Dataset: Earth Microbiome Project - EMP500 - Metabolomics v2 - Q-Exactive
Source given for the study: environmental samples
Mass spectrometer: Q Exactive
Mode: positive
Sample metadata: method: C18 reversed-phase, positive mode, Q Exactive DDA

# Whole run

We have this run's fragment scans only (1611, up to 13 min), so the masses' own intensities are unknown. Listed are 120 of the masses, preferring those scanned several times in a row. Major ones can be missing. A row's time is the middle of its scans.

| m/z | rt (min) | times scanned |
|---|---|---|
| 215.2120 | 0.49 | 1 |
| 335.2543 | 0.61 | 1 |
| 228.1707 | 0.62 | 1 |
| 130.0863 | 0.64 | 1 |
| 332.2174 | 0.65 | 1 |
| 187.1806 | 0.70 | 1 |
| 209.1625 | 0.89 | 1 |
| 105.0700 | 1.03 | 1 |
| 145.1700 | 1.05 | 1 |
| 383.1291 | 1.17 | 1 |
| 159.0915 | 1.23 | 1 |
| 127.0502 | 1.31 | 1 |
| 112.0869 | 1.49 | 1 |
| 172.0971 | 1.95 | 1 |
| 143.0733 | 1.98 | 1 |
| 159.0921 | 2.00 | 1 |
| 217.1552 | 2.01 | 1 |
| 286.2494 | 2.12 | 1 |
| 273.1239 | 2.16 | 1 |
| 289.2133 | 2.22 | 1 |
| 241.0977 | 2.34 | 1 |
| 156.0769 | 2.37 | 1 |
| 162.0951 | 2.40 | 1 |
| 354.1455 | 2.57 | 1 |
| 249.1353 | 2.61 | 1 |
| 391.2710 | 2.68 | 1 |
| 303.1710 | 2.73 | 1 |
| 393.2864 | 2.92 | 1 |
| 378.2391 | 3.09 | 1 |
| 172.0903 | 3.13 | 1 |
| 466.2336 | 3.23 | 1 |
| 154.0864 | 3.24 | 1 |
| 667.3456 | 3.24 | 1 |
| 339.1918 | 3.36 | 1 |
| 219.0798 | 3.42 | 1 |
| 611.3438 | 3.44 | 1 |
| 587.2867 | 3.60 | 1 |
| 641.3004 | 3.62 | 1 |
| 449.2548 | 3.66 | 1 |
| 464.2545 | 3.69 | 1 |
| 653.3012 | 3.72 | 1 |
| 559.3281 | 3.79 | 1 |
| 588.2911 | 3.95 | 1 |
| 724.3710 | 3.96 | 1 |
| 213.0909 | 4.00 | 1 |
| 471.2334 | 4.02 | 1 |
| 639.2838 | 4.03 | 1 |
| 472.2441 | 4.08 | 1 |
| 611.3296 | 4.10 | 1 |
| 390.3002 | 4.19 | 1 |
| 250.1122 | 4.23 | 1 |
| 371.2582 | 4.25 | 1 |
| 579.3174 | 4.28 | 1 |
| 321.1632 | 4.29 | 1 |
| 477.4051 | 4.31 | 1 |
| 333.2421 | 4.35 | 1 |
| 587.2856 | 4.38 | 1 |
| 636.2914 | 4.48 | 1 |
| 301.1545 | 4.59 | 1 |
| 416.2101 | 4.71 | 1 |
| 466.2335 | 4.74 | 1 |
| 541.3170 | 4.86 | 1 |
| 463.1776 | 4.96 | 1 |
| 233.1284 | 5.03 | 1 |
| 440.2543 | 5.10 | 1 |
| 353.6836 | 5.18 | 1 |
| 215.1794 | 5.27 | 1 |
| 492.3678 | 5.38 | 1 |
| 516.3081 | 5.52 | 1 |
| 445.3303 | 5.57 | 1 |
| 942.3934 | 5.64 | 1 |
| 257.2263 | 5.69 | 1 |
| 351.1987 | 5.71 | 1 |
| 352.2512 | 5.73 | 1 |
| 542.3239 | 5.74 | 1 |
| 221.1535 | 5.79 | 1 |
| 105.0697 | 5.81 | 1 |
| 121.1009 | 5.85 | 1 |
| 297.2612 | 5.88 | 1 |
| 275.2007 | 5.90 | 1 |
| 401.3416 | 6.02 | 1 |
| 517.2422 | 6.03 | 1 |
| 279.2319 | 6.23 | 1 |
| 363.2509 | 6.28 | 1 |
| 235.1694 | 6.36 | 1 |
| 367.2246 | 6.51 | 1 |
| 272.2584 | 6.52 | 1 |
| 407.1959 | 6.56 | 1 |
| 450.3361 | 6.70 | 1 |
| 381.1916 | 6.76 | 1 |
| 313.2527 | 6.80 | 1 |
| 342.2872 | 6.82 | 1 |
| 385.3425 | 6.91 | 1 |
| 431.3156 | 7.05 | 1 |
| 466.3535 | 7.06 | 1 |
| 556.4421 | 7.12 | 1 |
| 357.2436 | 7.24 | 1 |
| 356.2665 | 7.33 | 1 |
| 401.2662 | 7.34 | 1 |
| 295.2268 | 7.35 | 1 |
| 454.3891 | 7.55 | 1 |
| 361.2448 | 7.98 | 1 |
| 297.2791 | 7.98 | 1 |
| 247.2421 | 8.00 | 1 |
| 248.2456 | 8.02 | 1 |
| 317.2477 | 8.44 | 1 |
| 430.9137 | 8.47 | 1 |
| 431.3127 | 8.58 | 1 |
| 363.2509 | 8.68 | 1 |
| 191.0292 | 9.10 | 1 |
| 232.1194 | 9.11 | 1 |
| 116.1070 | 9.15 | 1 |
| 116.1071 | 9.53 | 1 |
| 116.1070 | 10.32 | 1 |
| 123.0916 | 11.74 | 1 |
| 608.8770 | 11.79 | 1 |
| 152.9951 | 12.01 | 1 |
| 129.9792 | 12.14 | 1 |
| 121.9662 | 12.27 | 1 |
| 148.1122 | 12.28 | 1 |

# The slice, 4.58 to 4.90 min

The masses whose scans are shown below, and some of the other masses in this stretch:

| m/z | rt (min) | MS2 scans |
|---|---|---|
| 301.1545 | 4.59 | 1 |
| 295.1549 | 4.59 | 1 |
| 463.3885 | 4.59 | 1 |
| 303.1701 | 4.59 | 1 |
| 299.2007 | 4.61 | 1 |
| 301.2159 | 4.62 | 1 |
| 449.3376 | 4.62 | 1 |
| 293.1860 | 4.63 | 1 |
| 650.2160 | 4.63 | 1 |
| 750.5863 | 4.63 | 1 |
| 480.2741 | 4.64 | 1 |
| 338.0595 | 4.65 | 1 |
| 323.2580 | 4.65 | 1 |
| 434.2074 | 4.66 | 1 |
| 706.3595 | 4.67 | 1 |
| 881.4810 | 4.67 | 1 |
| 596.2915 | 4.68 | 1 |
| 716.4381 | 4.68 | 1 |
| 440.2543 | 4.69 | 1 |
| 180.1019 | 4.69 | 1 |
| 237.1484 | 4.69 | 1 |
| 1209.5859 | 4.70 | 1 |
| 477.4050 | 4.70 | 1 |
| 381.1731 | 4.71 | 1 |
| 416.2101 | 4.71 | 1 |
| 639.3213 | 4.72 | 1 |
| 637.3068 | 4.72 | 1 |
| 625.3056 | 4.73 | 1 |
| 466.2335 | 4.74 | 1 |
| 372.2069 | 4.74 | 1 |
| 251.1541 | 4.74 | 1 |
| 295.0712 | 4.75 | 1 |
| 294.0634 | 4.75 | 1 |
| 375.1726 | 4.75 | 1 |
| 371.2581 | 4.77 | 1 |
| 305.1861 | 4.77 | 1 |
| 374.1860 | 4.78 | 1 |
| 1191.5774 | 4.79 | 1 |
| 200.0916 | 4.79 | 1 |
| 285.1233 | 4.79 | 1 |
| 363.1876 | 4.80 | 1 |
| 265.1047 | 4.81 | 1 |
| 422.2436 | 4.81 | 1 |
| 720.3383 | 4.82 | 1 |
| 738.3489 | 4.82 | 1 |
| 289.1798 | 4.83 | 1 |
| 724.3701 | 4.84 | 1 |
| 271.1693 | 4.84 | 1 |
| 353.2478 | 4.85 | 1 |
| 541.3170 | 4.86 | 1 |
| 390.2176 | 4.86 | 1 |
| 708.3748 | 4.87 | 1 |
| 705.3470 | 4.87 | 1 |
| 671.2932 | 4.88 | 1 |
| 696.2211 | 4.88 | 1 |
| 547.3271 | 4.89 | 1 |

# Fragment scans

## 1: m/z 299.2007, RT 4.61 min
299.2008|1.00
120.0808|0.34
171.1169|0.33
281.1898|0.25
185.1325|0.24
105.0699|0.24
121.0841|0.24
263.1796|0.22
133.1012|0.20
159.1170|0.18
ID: Precursor loses H2O to 281.1898, 2 H2O to 263.1796. Fragments with one fitting formula: 171.1169 C13H15+, 159.1170 C12H15+, 133.1012 C10H13+, 120.0808 C8H10N+, 105.0699 C8H9+. Possible markers: 120.0808 (phenylalanine immonium).

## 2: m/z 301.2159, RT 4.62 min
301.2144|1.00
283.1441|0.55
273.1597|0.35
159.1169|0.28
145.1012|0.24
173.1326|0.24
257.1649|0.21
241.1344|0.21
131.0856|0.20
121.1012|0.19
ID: Ion formula C20H29O2+; adduct and structure open. (p = 0.99)

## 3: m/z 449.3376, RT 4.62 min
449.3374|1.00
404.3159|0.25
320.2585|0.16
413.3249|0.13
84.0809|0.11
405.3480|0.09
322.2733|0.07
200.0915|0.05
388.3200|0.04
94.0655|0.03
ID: Ion formula probably C26H45N2O4+. (p = 0.59)

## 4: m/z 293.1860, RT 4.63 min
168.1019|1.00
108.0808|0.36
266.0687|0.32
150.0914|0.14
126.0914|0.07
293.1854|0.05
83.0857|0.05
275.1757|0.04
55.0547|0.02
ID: Ion formula C16H25N2O3+; adduct and structure open. (p = 0.98)

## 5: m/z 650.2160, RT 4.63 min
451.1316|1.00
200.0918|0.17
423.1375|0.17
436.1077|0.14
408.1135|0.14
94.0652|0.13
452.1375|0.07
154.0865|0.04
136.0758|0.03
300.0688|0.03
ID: Fragments with one fitting formula: 94.0652 C6H8N+.

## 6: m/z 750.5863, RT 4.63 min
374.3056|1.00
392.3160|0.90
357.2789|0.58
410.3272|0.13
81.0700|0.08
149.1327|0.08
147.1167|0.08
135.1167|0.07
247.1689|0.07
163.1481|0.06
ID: Formula candidates: C44H80NO8+, score 0.24. Fragments with one fitting formula: 163.1481 C12H19+, 149.1327 C11H17+, 147.1167 C11H15+, 135.1167 C10H15+, 81.0700 C6H9+.

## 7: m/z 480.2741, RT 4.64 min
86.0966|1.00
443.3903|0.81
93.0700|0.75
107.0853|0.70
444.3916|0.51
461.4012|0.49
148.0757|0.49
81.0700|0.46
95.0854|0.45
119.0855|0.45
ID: Fragments with one fitting formula: 107.0853 C8H11+, 95.0854 C7H11+, 93.0700 C7H9+, 86.0966 C5H12N+, 81.0700 C6H9+. Possible markers: 86.0966 (leucine or isoleucine immonium).

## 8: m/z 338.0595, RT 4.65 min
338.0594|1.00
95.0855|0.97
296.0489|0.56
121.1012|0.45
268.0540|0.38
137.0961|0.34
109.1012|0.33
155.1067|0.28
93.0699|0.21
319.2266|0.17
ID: Precursor loses C2H2O to 296.0489. Fragments with one fitting formula: 137.0961 C9H13O+, 121.1012 C9H13+, 109.1012 C8H13+, 95.0855 C7H11+, 93.0699 C7H9+.

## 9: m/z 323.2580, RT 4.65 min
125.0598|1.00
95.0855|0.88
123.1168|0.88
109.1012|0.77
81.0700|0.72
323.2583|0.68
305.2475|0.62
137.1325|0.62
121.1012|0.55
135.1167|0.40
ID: Ion formula C20H35O3+; adduct and structure open. (p = 1.00)

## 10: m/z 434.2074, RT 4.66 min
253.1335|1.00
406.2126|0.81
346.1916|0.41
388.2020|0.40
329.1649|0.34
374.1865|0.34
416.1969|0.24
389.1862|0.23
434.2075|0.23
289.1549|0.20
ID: Ion formula C25H28N3O4+; adduct and structure open. (p = 1.00)

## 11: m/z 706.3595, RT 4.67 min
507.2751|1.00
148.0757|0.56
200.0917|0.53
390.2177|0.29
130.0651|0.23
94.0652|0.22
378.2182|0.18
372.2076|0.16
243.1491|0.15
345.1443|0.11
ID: Fragments with one fitting formula: 130.0651 C9H8N+, 94.0652 C6H8N+. Possible markers: 130.0651 (indole methylene).

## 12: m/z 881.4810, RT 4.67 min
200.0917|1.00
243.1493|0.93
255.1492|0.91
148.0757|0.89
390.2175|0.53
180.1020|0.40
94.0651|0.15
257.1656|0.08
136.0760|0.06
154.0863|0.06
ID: Fragments with one fitting formula: 154.0863 C8H12NO2+, 136.0760 C8H10NO+, 94.0651 C6H8N+.

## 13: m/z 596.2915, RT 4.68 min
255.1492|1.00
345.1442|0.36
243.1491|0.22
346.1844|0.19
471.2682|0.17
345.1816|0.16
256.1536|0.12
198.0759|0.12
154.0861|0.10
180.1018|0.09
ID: Ion formula probably C26H46NO14+. Another ion of the same compound would help confirm this.

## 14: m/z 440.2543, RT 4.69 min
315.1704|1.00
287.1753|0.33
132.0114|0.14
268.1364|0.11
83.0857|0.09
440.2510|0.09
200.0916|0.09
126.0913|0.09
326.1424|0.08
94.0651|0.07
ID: Ion formula probably C25H34N3O4+. (p = 0.57)

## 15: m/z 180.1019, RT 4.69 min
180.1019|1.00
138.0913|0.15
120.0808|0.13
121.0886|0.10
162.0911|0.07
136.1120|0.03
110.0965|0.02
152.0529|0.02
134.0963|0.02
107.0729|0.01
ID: Ion formula C10H14NO2+; adduct and structure open. (p = 0.99)

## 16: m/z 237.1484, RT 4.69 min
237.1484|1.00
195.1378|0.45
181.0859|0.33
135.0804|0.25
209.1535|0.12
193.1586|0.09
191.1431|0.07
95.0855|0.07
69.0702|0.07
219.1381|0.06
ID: Ion formula C14H21O3+; adduct and structure open. (p = 1.00)

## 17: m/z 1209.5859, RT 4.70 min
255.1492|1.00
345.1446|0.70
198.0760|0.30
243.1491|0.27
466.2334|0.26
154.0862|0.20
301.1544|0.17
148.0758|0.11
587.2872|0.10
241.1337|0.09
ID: Likely formula C33H40N4O7 ([2M+H]+, ion C66H81N8O14+). Another ion of the same compound would help confirm this. (p = 0.74)

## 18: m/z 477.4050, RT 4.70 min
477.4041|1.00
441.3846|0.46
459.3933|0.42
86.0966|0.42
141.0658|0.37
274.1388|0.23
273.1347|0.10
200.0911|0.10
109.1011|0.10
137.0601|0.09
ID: Likely formula C29H52N2O3 ([M+H]+, ion C29H53N2O3+). (p = 0.89) Class: Steroids and steroid derivatives.

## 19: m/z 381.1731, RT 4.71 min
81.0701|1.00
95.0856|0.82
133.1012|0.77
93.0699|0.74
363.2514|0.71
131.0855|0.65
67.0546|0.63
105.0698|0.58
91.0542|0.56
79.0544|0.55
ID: Formula candidates: C20H29O5S+, score 0.79; C23H26ClN2O+, score 0.12. Fragments with one fitting formula: 133.1012 C10H13+, 131.0855 C10H11+, 95.0856 C7H11+, 93.0699 C7H9+, 81.0701 C6H9+.

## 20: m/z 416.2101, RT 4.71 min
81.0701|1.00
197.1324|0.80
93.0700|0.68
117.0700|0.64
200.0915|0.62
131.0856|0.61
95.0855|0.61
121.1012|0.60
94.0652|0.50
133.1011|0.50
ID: Ion formula probably C20H34NO6S+. Another ion of the same compound would help confirm this. (p = 0.83)

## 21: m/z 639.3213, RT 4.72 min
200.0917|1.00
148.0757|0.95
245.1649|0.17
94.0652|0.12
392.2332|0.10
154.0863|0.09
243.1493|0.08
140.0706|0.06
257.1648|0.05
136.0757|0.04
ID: Formula candidates: C34H47N4O6S+, score 0.18. Fragments with one fitting formula: 154.0863 C8H12NO2+, 140.0706 C7H10NO2+, 94.0652 C6H8N+.

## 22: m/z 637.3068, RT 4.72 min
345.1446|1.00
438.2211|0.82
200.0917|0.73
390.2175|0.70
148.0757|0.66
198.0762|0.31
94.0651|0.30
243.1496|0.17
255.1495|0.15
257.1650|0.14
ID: Fragments with one fitting formula: 94.0651 C6H8N+.

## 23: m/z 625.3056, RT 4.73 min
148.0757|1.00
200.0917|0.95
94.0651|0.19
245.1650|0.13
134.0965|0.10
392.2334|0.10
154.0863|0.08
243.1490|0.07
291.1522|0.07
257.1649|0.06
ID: Likely formula C33H44N4O6S ([M+H]+, ion C33H45N4O6S+). (p = 0.93)

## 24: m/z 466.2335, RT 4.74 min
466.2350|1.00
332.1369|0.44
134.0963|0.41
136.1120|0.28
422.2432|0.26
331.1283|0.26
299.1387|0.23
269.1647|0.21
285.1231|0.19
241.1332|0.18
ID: Formula candidates: C26H32N3O5+, score 0.87. If right, neutral C26H31N3O5, [M+H]+. Precursor loses CO2 to 422.2432. Fragments with one fitting formula: 136.1120 C9H14N+, 134.0963 C9H12N+.

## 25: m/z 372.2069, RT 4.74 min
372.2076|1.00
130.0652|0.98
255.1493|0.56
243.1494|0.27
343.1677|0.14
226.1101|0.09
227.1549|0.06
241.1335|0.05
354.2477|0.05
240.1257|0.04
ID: Likely formula C24H25N3O ([M+H]+, ion C24H26N3O+). (p = 0.78)

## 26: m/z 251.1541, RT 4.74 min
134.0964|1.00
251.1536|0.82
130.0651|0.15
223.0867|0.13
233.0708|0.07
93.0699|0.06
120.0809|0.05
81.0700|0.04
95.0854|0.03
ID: Likely formula C17H18N2 ([M+H]+, ion C17H19N2+). (p = 0.93). Class: Indoles and derivatives.
Ranked candidates for C17H18N2 [M+H]+:
4-(1H-indol-3-ylmethyl)-N,N-dimethylaniline, CN(C)c1ccc(Cc2c[nH]c3ccccc23)cc1: 0.26
4-(indol-1-ylmethyl)-N,N-dimethylaniline, CN(C)c1ccc(Cn2ccc3ccccc32)cc1: 0.08
2-(1H-indol-3-ylmethyl)-N,N-dimethylaniline, CN(C)c1ccccc1Cc1c[nH]c2ccccc12: 0.05
something else: 0.61

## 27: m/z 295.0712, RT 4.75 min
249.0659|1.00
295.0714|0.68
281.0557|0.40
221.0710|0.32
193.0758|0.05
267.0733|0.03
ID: Ion formula C16H11N2O4+; adduct and structure open. (p = 0.99)

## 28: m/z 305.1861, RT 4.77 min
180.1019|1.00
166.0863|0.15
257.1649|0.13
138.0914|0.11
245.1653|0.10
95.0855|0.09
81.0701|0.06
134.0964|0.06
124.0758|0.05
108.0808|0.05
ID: Ion formula C17H25N2O3+; adduct and structure open. (p = 0.98)

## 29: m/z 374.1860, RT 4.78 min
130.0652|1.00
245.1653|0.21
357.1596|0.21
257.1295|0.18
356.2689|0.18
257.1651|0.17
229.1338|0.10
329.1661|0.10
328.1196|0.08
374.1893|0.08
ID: Level 4: C23H23N3O2 | [M+H]+.

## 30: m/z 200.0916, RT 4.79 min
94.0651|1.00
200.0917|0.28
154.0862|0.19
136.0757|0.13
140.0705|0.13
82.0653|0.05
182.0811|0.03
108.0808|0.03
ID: Ion formula C9H14NO4+; adduct and structure open. (p = 1.00)

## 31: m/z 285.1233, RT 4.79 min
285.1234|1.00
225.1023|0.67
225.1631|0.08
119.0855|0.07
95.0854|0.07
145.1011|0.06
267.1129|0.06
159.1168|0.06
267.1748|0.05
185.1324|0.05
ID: Ion formula C16H17N2O3+; adduct and structure open. (p = 0.98)

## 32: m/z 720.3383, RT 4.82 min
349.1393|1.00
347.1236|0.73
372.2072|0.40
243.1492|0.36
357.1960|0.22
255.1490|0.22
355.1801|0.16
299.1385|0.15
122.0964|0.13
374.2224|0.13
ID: Fragments with one fitting formula: 122.0964 C8H12N+.

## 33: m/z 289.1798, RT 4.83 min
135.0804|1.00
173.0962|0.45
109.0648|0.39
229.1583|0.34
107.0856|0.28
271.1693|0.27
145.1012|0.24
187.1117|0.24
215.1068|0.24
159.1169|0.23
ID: Ion formula C18H25O3+; adduct and structure open. (p = 1.00)

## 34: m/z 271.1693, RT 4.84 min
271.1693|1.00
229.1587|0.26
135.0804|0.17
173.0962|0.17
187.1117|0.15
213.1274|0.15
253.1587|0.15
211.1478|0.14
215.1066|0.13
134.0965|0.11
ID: Ion formula C18H23O2+; adduct and structure open. (p = 0.99)

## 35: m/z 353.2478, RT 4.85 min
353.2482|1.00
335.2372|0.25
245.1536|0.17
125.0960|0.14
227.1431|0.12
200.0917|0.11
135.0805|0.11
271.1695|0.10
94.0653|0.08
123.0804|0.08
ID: Ion formula C24H33O2+; adduct and structure open. (p = 0.99)

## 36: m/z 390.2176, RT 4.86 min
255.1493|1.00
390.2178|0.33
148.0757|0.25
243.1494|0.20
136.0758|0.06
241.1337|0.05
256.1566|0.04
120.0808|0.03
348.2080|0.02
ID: Ion formula C24H28N3O2+; adduct and structure open. (p = 0.95)

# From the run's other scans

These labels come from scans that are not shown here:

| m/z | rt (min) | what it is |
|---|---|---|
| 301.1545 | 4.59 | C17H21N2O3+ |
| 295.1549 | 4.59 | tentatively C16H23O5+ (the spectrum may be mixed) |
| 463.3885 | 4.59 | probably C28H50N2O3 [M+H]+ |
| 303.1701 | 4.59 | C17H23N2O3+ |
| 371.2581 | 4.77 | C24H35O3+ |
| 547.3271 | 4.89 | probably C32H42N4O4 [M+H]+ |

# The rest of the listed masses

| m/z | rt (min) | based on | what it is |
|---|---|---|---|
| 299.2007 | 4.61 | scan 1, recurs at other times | no label (perhaps background, or a peak's tail) |
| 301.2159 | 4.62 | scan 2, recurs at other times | C20H29O2+ (perhaps background, or a peak's tail) |
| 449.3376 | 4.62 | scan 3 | tentatively C26H45N2O4+ |
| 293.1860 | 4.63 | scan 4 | C16H25N2O3+ |
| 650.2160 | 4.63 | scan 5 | no label |
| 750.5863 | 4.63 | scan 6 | no label |
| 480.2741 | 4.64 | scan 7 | no label |
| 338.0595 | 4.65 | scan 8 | no label |
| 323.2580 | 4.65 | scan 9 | C20H35O3+ |
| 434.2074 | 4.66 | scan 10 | C25H28N3O4+ |
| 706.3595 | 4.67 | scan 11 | no label |
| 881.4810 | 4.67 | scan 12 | no label |
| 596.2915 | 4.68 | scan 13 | tentatively C26H46NO14+ |
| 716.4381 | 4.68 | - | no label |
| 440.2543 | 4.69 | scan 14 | tentatively C25H34N3O4+ |
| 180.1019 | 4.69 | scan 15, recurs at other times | C10H14NO2+ (perhaps background, or a peak's tail) |
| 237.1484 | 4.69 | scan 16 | C14H21O3+ |
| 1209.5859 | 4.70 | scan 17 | probably C33H40N4O7 [2M+H]+ |
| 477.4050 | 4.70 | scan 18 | probably C29H52N2O3 [M+H]+ |
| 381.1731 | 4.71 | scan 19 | no label |
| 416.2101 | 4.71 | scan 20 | tentatively C20H34NO6S+ |
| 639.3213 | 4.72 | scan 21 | no label |
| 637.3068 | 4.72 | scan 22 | no label |
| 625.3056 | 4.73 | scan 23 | probably C33H44N4O6S [M+H]+ |
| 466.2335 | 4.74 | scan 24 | no label |
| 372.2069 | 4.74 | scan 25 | probably C24H25N3O [M+H]+ |
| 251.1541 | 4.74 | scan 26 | probably C17H18N2 [M+H]+ |
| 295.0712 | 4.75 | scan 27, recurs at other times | C16H11N2O4+ (perhaps background, or a peak's tail) |
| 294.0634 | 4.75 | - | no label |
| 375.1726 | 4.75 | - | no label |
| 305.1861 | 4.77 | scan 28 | C17H25N2O3+ |
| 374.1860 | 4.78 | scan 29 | probably C23H23N3O2 [M+H]+ |
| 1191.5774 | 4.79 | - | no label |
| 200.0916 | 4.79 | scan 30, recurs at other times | C9H14NO4+ (perhaps background, or a peak's tail) |
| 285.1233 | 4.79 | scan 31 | C16H17N2O3+ |
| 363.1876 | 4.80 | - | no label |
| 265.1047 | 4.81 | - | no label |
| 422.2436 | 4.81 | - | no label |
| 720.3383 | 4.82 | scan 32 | no label |
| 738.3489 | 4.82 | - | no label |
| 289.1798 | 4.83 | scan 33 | C18H25O3+ |
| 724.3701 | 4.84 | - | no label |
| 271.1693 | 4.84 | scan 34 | C18H23O2+ |
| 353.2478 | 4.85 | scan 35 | C24H33O2+ |
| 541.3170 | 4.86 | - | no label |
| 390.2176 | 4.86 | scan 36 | C24H28N3O2+ |
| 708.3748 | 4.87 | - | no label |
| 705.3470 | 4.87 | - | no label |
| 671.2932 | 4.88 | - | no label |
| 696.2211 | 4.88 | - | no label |